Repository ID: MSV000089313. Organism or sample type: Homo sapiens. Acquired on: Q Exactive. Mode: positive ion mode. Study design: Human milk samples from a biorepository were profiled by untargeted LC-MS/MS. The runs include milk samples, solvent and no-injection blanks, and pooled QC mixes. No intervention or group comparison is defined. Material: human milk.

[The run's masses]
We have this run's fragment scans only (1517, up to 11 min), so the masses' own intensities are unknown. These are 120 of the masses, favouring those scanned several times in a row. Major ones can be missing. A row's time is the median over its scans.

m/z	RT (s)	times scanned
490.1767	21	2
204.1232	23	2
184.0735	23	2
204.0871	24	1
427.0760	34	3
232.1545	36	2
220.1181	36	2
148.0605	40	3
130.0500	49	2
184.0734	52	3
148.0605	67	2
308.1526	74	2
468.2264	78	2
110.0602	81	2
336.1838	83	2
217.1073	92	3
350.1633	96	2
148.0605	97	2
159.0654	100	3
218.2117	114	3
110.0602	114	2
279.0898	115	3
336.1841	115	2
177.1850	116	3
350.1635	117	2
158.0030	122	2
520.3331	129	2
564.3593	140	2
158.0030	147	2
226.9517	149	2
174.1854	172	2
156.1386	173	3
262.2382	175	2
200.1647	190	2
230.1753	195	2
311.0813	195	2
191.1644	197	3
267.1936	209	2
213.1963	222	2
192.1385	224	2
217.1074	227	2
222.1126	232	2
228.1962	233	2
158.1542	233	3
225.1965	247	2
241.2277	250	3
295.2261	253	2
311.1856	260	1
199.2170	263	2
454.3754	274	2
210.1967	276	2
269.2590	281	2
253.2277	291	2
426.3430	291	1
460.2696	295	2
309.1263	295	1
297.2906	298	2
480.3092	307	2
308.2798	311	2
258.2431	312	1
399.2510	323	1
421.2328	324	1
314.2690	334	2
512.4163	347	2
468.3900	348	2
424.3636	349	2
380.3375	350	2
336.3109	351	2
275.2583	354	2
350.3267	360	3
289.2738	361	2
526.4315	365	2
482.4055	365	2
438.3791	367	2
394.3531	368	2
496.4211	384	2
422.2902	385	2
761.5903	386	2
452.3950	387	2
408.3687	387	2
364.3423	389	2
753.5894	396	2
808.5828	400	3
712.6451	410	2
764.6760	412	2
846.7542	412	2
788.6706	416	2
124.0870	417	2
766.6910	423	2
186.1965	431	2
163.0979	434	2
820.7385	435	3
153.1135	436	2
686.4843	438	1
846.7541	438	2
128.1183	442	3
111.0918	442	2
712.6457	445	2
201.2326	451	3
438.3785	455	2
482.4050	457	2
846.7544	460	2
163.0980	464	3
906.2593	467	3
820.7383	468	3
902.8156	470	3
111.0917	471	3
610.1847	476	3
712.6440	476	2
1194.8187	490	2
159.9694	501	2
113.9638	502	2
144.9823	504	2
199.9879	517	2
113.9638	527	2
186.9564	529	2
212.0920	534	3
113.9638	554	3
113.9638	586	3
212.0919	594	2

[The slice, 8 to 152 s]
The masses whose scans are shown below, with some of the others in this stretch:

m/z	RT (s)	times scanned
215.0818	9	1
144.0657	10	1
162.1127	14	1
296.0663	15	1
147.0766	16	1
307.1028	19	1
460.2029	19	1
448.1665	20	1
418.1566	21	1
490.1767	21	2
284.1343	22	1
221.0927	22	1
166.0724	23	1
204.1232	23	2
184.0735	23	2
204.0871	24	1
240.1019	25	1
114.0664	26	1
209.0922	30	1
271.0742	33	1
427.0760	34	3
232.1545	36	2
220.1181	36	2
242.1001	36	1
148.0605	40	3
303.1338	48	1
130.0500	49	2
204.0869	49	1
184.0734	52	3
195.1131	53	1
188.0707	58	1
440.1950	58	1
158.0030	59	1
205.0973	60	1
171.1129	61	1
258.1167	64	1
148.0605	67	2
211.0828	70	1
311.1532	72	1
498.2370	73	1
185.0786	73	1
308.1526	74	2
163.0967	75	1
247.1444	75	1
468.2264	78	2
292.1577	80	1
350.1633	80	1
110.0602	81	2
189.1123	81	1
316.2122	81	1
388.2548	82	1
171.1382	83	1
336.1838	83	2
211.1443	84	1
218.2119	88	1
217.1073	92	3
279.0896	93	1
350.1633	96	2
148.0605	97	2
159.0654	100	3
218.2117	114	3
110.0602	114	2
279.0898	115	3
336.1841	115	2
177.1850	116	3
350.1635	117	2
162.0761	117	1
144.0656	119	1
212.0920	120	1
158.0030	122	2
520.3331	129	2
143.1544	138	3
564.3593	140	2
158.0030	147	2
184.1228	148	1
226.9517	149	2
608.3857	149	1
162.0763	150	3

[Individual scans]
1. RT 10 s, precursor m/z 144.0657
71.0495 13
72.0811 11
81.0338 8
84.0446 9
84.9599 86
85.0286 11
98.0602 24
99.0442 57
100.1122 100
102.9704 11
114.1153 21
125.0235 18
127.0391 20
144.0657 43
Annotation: Ion formula C6H10NO3+; adduct and structure open. Much of the strong signal is not assigned to this ion.

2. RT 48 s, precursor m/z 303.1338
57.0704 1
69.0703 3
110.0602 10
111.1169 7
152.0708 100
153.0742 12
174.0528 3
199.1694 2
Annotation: Possibly a dimer of the ion at 152.0708. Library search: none. Formula candidates: C16H19N2O4+, score 0.48. Fragments with one fitting formula: 152.0708 C8H10NO2+, 111.1169 C8H15+, 110.0602 C6H8NO+.

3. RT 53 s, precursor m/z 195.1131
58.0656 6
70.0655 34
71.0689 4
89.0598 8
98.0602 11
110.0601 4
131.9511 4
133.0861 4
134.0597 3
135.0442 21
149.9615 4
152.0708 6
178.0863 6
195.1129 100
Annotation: [M+H]+ of C10H14N2O2; a weak lead is O=C1C2CCCN2C(=O)C2CCCN12 or something close to it.
Assigned peaks: 58.0656 C3H8N+; 70.0655 C4H8N+; 98.0602 C5H8NO+; 110.0601 C6H8NO+; 134.0597 C8H8NO+; 135.0442 C8H7O2+; 152.0708 C8H10NO2+; 178.0863 C10H12NO2+; 195.1129 precursor

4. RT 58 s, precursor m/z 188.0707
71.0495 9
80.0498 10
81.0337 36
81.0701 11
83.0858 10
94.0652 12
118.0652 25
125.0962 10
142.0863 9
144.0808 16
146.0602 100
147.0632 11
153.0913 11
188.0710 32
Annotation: Ion formula C11H10NO2+; adduct and structure open.
Assigned peaks: 80.0498 C5H6N+; 81.0337 C5H5O+; 118.0652 C8H8N+; 144.0808 C10H10N+; 146.0602 C9H8NO+; 188.0710 precursor

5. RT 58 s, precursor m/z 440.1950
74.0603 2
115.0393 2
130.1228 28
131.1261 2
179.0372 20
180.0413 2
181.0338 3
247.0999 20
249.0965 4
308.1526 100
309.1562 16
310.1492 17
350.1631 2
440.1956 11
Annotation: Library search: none. No confident formula. Neutral losses: C5H8O4 to 308.1526. Fragments with one fitting formula: 130.1228 C7H16NO+.

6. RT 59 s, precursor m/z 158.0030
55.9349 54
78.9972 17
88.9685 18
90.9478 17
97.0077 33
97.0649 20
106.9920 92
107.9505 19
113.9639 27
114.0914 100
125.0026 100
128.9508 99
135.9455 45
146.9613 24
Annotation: Reads as inorganic or metal-containing ion.

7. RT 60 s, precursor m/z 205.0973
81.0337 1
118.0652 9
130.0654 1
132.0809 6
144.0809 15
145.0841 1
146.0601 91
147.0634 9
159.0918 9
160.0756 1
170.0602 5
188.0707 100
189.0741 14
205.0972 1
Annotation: Neutral formula C11H12N2O2 ([M+H]+); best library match Tryptophan, SMILES NC(Cc1c[nH]c2ccccc12)C(=O)O. The isomer O=C(O)CNCc1c[nH]c2ccccc12 fits about as well. Belongs to Indoles and derivatives.
Assigned peaks: 118.0652 C8H8N+; 130.0654 C9H8N+; 132.0809 C9H10N+; 144.0809 C10H10N+; 146.0601 C9H8NO+; 159.0918 C10H11N2+; 160.0756 C10H10NO+; 170.0602 C11H8NO+; 188.0707 C11H10NO2+; 205.0972 precursor

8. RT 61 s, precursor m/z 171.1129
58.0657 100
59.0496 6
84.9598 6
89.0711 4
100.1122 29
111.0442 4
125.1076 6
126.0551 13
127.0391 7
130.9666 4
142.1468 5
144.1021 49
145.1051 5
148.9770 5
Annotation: Ion formula C8H15N2O2+; adduct and structure open.
Assigned peaks: 58.0657 C3H8N+; 59.0496 C3H7O+; 89.0711 C3H9N2O+; 100.1122 C6H14N+; 111.0442 C6H7O2+; 125.1076 C7H13N2+; 126.0551 C6H8NO2+; 144.1021 C7H14NO2+

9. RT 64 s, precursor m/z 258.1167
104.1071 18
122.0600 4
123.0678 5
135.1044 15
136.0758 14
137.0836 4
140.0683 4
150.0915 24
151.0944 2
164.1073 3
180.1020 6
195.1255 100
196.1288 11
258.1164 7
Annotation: C12H20NO3S+; most likely C12H19NO3S as [M+H]+. No structure assigned.
Chance of each structure for C12H19NO3S [M+H]+: COCCCOc1ccnc(CS(C)=O)c1C (28%); something else (72%)
Assigned peaks: 104.1071 C5H14NO+; 135.1044 C9H13N+•; 136.0758 C8H10NO+; 150.0915 C9H12NO+; 180.1020 C10H14NO2+; 195.1255 C11H17NO2+•; 258.1164 precursor

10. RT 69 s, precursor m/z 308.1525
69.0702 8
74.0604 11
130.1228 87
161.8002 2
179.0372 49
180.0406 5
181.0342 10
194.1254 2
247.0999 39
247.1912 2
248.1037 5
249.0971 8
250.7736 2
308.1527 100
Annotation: C16H22ClN3O, seen as [M+H]+. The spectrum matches Cletoquine, CC(CCCNCCO)Nc1ccnc2cc(Cl)ccc12 (MSI level 2). A positional isomer or stereoisomer could give the same spectrum.
Assigned peaks: 69.0702 C5H9+; 74.0604 C3H8NO+; 130.1228 C7H16NO+ from *C(C)CCCNCCO; 179.0372 C9H8ClN2+ from *Nc1ccnc2cc(Cl)ccc12; 247.0999 C14H16ClN2+ from *CCCC(C)Nc1ccnc2cc(Cl)ccc12; 308.1527 precursor

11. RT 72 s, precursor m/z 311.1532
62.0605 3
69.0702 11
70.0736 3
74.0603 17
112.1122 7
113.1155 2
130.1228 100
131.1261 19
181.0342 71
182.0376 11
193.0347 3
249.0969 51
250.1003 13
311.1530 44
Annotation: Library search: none. No confident formula. Fragments with one fitting formula: 130.1228 C7H16NO+, 112.1122 C7H14N+, 74.0603 C3H8NO+, 69.0702 C5H9+.

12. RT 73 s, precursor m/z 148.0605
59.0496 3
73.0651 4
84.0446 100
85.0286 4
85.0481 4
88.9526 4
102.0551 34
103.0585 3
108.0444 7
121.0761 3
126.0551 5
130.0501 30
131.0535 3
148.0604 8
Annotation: [M+H]+ of C5H9NO4: glutamic acid, NC(CCC(=O)O)C(=O)O. Class: Carboxylic acids and derivatives.
Chance of each structure for C5H9NO4 [M+H]+: glutamic acid, NC(CCC(=O)O)C(=O)O (92%); something else (8%)
Assigned peaks: 73.0651 C4H9O+; 84.0446 C4H6NO+; 102.0551 C4H8NO2+; 130.0501 C5H8NO3+; 148.0604 precursor

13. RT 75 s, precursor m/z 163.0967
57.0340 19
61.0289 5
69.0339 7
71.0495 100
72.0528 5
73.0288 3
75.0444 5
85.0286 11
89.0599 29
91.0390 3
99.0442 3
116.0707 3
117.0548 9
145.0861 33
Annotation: Ion formula C7H15O4+; adduct and structure open.
Assigned peaks: 57.0340 C3H5O+; 61.0289 C2H5O2+; 69.0339 C4H5O+; 71.0495 C4H7O+; 75.0444 C3H7O2+; 85.0286 C4H5O2+; 89.0599 C4H9O2+; 117.0548 C5H9O3+; 145.0861 C7H13O3+

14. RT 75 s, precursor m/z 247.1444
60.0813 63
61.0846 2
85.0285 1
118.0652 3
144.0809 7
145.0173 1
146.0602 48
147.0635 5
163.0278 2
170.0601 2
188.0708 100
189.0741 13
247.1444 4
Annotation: Level 2: Hypaphorine | C14H18N2O2 | [M+H]+ | C[N+](C)(C)C(Cc1c[nH]c2ccccc12)C(=O)[O-]. Belongs to Organic acids and derivatives > Carboxylic acids and derivatives.
Assigned peaks: 60.0813 C3H10N+ protonated trimethylamine; 118.0652 C8H8N+ from *c1c[nH]c2ccccc12; 144.0809 C10H10N+; 146.0602 C9H8NO+; 170.0601 C11H8NO+; 188.0708 C11H10NO2+; 247.1444 precursor

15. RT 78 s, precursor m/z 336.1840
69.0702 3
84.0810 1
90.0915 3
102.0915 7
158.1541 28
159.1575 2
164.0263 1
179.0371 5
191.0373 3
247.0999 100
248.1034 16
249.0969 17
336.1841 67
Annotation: Putatively Hydroxychloroquine (C18H26ClN3O, [M+H]+): c1c(Cl)ccc2c(NC(C)CCCN(CC)CCO)ccnc12 A positional isomer or stereoisomer could give the same spectrum. Class: Organoheterocyclic compounds > Quinolines and derivatives.
Assigned peaks: 69.0702 C5H9+; 84.0810 C5H10N+; 90.0915 C4H12NO+ from *N(CC)CCO; 102.0915 C5H12NO+ from *CN(CC)CCO; 158.1541 C9H20NO+ from *C(C)CCCN(CC)CCO; 164.0263 C9H7ClN+ from *c1ccnc2cc(Cl)ccc12; 179.0371 C9H8ClN2+ from *Nc1ccnc2cc(Cl)ccc12; 191.0373 C10H8ClN2+; 247.0999 C14H16ClN2+ from *CCCC(C)Nc1ccnc2cc(Cl)ccc12; 336.1841 precursor

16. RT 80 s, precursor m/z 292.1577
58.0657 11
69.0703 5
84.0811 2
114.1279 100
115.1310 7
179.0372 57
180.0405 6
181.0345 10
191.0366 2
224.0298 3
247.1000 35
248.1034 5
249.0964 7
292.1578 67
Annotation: Likely Desethylchloroquine, CCNCCCC(C)Nc1ccnc2cc(Cl)ccc12 (C16H22ClN3, [M+H]+). Class: Quinolines and derivatives.
Chance of each structure for C16H22ClN3 [M+H]+: Desethylchloroquine, CCNCCCC(C)Nc1ccnc2cc(Cl)ccc12 (77%); CC(CCCN(C)C)Nc1ccnc2cc(Cl)ccc12 (3%); something else (20%)
Assigned peaks: 58.0657 C3H8N+; 69.0703 C5H9+; 114.1279 C7H16N+ from *C(C)CCCNCC; 179.0372 C9H8ClN2+ from *Nc1ccnc2cc(Cl)ccc12; 247.1000 C14H16ClN2+; 292.1578 precursor

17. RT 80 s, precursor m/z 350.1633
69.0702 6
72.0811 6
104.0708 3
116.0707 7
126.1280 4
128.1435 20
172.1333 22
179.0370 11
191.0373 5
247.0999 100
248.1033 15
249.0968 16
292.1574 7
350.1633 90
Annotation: C18H25ClN3O2+; most likely C18H24ClN3O2 as [M+H]+. No structure assigned. Class: Quinolines and derivatives.
Chance of each structure for C18H24ClN3O2 [M+H]+: CCN(CCCC(C)Nc1ccnc2cc(Cl)ccc12)CC(=O)O (in silico) (19%); something else (81%)
Assigned peaks: 69.0702 C5H9+; 72.0811 C4H10N+; 116.0707 C5H10NO2+; 128.1435 C8H18N+; 172.1333 C9H18NO2+; 179.0370 C9H8ClN2+; 191.0373 C10H8ClN2+; 247.0999 C14H16ClN2+; 292.1574 C16H23ClN3+; 350.1633 precursor

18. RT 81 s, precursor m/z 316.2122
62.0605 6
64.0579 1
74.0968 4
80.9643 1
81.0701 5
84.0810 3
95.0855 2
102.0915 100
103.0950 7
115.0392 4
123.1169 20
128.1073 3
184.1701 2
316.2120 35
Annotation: C16H30NO5+; most likely C16H29NO5 as [M+H]+. No structure assigned. Class: Fatty Acyls.
Chance of each structure for C16H29NO5 [M+H]+: COC(=O)CCC(=O)OCCN1C(C)(C)CC(O)CC1(C)C (11%); CC1(C)CC(OC(=O)CCCC(=O)O)CC(C)(C)N1CCO (in silico) (3%); COC(=O)CCC(=O)OC1CC(C)(C)N(CCO)C(C)(C)C1 (in silico) (3%); something else (83%)
Assigned peaks: 62.0605 C2H8NO+; 81.0701 C6H9+; 102.0915 C5H12NO+; 115.0392 C5H7O3+; 123.1169 C9H15+; 316.2120 precursor

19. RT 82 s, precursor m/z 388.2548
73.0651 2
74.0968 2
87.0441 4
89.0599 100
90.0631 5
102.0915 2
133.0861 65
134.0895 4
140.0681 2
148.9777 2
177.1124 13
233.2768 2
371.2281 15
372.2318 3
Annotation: [M+NH4]+ of C16H34O9: Octaethylene glycol, OCCOCCOCCOCCOCCOCCOCCOCCO, or an isomer much like it. Class: Organooxygen compounds.
Chance of each structure for C16H34O9 [M+NH4]+: Octaethylene glycol, OCCOCCOCCOCCOCCOCCOCCOCCO (45%); something else (55%)
Assigned peaks: 89.0599 C4H9O2+; 133.0861 C6H13O3+; 177.1124 C8H17O4+; 371.2281 C16H35O9+

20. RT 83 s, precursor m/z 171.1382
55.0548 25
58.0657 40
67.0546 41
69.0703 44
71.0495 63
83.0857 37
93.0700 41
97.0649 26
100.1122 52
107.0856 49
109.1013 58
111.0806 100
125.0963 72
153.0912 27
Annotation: Ion formula C10H19O2+; adduct and structure open.
Assigned peaks: 55.0548 C4H7+; 67.0546 C5H7+; 69.0703 C5H9+; 71.0495 C4H7O+; 83.0857 C6H11+; 93.0700 C7H9+; 97.0649 C6H9O+; 107.0856 C8H11+; 109.1013 C8H13+; 111.0806 C7H11O+; 125.0963 C8H13O+

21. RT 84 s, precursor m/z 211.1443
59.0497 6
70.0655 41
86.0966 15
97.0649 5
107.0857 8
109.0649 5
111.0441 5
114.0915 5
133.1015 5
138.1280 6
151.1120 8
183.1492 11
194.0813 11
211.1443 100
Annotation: Ion formula C11H19N2O2+; adduct and structure open. Class: Carboxylic acids and derivatives.
Assigned peaks: 59.0497 C3H7O+; 70.0655 C4H8N+; 86.0966 C5H12N+; 97.0649 C6H9O+; 107.0857 C8H11+; 109.0649 C7H9O+; 111.0441 C6H7O2+; 114.0915 C6H12NO+; 133.1015 C10H13+; 138.1280 C9H16N+; 151.1120 C10H15O+; 183.1492 C10H19N2O+; 211.1443 precursor

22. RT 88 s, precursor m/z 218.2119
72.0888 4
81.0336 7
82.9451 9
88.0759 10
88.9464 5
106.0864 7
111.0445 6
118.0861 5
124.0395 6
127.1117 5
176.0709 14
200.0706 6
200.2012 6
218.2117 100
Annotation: Ion formula probably C12H28NO2+.

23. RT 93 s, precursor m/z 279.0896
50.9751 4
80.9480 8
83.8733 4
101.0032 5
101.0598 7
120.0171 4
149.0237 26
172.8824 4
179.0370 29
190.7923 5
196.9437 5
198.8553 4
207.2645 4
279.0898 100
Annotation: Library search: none. Formula candidates: C14H16ClN2O2+, score 0.30. Fragments with one fitting formula: 101.0598 C5H9O2+.

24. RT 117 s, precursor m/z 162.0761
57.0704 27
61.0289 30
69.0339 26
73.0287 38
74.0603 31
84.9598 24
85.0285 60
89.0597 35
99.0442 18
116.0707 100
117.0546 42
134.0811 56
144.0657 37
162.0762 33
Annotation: Ion formula C6H12NO4+; adduct and structure open.
Assigned peaks: 57.0704 C4H9+; 61.0289 C2H5O2+; 69.0339 C4H5O+; 73.0287 C3H5O2+; 74.0603 C3H8NO+; 85.0285 C4H5O2+; 89.0597 C4H9O2+; 99.0442 C5H7O2+; 116.0707 C5H10NO2+; 117.0546 C5H9O3+; 134.0811 C5H12NO3+; 144.0657 C6H10NO3+; 162.0762 precursor

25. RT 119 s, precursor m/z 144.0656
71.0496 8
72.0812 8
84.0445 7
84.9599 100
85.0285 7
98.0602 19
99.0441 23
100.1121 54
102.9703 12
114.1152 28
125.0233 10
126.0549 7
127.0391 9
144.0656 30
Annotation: Ion formula C6H10NO3+; adduct and structure open. Much of the strong signal is not assigned to this ion.

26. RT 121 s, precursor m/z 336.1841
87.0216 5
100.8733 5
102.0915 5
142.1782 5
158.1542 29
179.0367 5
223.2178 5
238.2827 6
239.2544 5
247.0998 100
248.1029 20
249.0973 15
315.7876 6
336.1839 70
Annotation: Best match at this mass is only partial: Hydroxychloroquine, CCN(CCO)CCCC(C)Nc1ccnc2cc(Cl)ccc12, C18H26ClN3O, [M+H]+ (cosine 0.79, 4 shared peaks). Formula candidates: C15H30NO5S+, score 0.23. Fragments with one fitting formula: 158.1542 C9H20NO+, 102.0915 C5H12NO+.

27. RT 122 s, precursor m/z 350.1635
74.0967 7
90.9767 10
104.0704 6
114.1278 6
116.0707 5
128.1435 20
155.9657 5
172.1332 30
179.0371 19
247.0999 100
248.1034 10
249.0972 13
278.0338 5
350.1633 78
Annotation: C18H25ClN3O2+; most likely C18H24ClN3O2 as [M+H]+. No structure assigned. Class: Quinolines and derivatives.
Chance of each structure for C18H24ClN3O2 [M+H]+: CCN(CCCC(C)Nc1ccnc2cc(Cl)ccc12)CC(=O)O (in silico) (19%); something else (81%)
Assigned peaks: 74.0967 C4H12N+; 104.0704 C4H10NO2+; 114.1278 C7H16N+; 116.0707 C5H10NO2+; 128.1435 C8H18N+; 172.1332 C9H18NO2+; 179.0371 C9H8ClN2+; 247.0999 C14H16ClN2+; 350.1633 precursor

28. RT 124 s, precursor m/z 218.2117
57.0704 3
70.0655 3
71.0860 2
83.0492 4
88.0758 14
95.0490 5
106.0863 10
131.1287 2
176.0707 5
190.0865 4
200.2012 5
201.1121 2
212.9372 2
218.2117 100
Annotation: C12H28NO2+; most likely C12H27NO2 as [M+H]+. No structure assigned.
Chance of each structure: 2-[2-hydroxyethyl(octyl)amino]ethanol, CCCCCCCCN(CCO)CCO as [M+H]+ (34%); Dodecanoic acid, CCCCCCCCCCCC(=O)O as [M+NH4]+ (12%); Methyl undecanoate, CCCCCCCCCCC(=O)OC as [M+NH4]+ (4%); something else (50%)
Assigned peaks: 57.0704 C4H9+; 70.0655 C4H8N+; 71.0860 C5H11+; 83.0492 C5H7O+; 88.0758 C4H10NO+; 106.0863 C4H12NO2+; 200.2012 C12H26NO+; 218.2117 precursor

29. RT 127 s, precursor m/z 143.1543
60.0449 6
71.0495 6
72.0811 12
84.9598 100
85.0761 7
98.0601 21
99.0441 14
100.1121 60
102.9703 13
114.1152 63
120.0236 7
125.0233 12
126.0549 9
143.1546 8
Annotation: C8H19N2+; most likely C8H18N2 as [M+H]+. No structure assigned. Much of the strong signal is not assigned to this ion.

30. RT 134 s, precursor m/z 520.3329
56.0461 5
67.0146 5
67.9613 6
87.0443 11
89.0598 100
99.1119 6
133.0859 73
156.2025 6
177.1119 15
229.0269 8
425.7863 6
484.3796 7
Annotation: [M+NH4]+ of C22H46O12: undecaethylene glycol, OCCOCCOCCOCCOCCOCCOCCOCCOCCOCCOCCO. Class: Organooxygen compounds.
Chance of each structure for C22H46O12 [M+NH4]+: undecaethylene glycol, OCCOCCOCCOCCOCCOCCOCCOCCOCCOCCOCCO (93%); something else (7%)
Assigned peaks: 87.0443 C4H7O2+; 89.0598 C4H9O2+ from *CCOCCO; 133.0859 C6H13O3+ from *CCOCCOCCO; 177.1119 C8H17O4+ from *CCOCCOCCOCCO

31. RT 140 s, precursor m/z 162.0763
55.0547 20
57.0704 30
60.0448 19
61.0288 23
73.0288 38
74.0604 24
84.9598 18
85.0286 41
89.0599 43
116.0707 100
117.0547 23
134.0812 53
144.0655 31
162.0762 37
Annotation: Ion formula C6H12NO4+; adduct and structure open.
Assigned peaks: 55.0547 C4H7+; 57.0704 C4H9+; 60.0448 C2H6NO+; 61.0288 C2H5O2+; 73.0288 C3H5O2+; 74.0604 C3H8NO+; 85.0286 C4H5O2+; 89.0599 C4H9O2+; 116.0707 C5H10NO2+; 117.0547 C5H9O3+; 134.0812 C5H12NO3+; 144.0655 C6H10NO3+; 162.0762 precursor

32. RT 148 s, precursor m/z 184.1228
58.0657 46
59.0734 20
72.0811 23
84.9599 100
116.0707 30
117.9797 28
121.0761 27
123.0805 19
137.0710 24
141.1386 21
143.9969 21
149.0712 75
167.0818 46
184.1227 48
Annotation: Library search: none. No confident formula.

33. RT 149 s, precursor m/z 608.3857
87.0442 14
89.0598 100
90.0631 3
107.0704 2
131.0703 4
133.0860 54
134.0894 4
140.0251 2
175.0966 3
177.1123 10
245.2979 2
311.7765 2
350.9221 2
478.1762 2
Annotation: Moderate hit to HO-PEG13-OH, OCCOCCOCCOCCOCCOCCOCCOCCOCCOCCOCCOCCOCCO; C26H54O14 as [M+NH4]+. The formula is firmer than the structure.
Assigned peaks: 87.0442 C4H7O2+; 89.0598 C4H9O2+; 133.0860 C6H13O3+; 177.1123 C8H17O4+

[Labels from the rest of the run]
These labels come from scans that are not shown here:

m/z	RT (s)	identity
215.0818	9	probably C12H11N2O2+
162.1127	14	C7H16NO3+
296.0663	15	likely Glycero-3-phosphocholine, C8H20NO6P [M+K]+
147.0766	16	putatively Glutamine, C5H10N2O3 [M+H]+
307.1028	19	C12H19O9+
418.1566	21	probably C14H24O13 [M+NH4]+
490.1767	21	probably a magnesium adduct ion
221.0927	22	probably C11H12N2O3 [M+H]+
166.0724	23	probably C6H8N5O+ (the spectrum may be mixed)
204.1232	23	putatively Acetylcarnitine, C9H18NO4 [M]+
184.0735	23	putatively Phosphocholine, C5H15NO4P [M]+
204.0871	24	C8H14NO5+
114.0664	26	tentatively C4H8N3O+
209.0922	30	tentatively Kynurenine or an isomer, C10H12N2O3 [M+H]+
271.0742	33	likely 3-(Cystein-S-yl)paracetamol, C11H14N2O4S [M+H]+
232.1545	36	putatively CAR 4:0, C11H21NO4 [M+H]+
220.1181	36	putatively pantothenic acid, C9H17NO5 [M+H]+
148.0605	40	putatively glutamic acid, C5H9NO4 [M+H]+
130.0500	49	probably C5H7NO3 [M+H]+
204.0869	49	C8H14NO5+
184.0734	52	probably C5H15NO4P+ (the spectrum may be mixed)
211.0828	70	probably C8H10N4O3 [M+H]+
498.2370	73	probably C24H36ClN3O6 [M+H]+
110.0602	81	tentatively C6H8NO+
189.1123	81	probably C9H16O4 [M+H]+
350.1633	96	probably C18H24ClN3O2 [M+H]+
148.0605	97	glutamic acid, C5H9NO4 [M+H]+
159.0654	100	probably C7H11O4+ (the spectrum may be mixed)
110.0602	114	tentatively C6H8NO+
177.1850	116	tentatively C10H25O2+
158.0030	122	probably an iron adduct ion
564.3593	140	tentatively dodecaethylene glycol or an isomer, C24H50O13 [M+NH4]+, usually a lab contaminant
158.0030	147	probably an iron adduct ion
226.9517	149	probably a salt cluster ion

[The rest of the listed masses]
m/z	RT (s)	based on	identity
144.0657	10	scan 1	probably C6H10NO3+ (the spectrum may be mixed)
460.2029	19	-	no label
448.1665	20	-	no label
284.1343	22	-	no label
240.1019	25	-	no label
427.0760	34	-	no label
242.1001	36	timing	probably [M+Na]+ of the molecule that gives 220.1181 (putatively pantothenic acid)
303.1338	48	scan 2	no label
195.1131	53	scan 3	tentatively O=C1C2CCCN2C(=O)C2CCCN12 or an isomer, C10H14N2O2 [M+H]+
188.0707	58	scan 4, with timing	probably [M+H-NH3]+ of the molecule that gives 205.0973 (putatively Tryptophan or an isomer)
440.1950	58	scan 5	no label
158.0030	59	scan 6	probably an inorganic or metal-containing ion
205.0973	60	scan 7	putatively Tryptophan or an isomer, C11H12N2O2 [M+H]+
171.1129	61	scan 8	C8H15N2O2+
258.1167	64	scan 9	probably C12H19NO3S [M+H]+
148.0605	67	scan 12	glutamic acid, C5H9NO4 [M+H]+
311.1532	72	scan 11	no label
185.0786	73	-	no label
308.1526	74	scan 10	putatively Cletoquine, C16H22ClN3O [M+H]+
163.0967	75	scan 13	C7H15O4+
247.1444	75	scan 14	putatively Hypaphorine, C14H18N2O2 [M+H]+
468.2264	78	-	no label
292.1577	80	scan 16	likely Desethylchloroquine, C16H22ClN3 [M+H]+
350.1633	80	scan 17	probably C18H24ClN3O2 [M+H]+
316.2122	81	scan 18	probably C16H29NO5 [M+H]+
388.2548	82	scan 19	Octaethylene glycol or an isomer, C16H34O9 [M+NH4]+, usually a lab contaminant
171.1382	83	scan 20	C10H19O2+
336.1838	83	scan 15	putatively Hydroxychloroquine, C18H26ClN3O [M+H]+
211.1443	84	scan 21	C11H19N2O2+
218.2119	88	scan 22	tentatively C12H28NO2+
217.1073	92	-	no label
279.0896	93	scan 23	no label
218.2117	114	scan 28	probably C12H27NO2 [M+H]+
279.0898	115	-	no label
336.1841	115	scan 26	no label
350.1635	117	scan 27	probably C18H24ClN3O2 [M+H]+
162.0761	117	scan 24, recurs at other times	C6H12NO4+ (perhaps background, or a peak's tail)
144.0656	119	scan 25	probably C6H10NO3+ (the spectrum may be mixed)
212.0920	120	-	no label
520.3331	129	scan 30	undecaethylene glycol, C22H46O12 [M+NH4]+, usually a lab contaminant
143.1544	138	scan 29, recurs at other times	probably C8H18N2 [M+H]+ (the spectrum may be mixed) (perhaps background, or a peak's tail)
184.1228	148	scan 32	no label
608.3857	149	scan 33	tentatively HO-PEG13-OH or an isomer, C26H54O14 [M+NH4]+, usually a lab contaminant
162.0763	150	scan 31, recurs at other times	C6H12NO4+ (perhaps background, or a peak's tail)

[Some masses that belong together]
- At 36 s, 2 masses probably come from one molecule, putatively pantothenic acid (C9H17NO5): 220.1181 [M+H]+ and 242.1001 [M+Na]+.
- At 60 s, 2 masses probably come from one molecule, putatively Tryptophan or an isomer (C11H12N2O2): 205.0973 [M+H]+ and 188.0707 [M+H-NH3]+.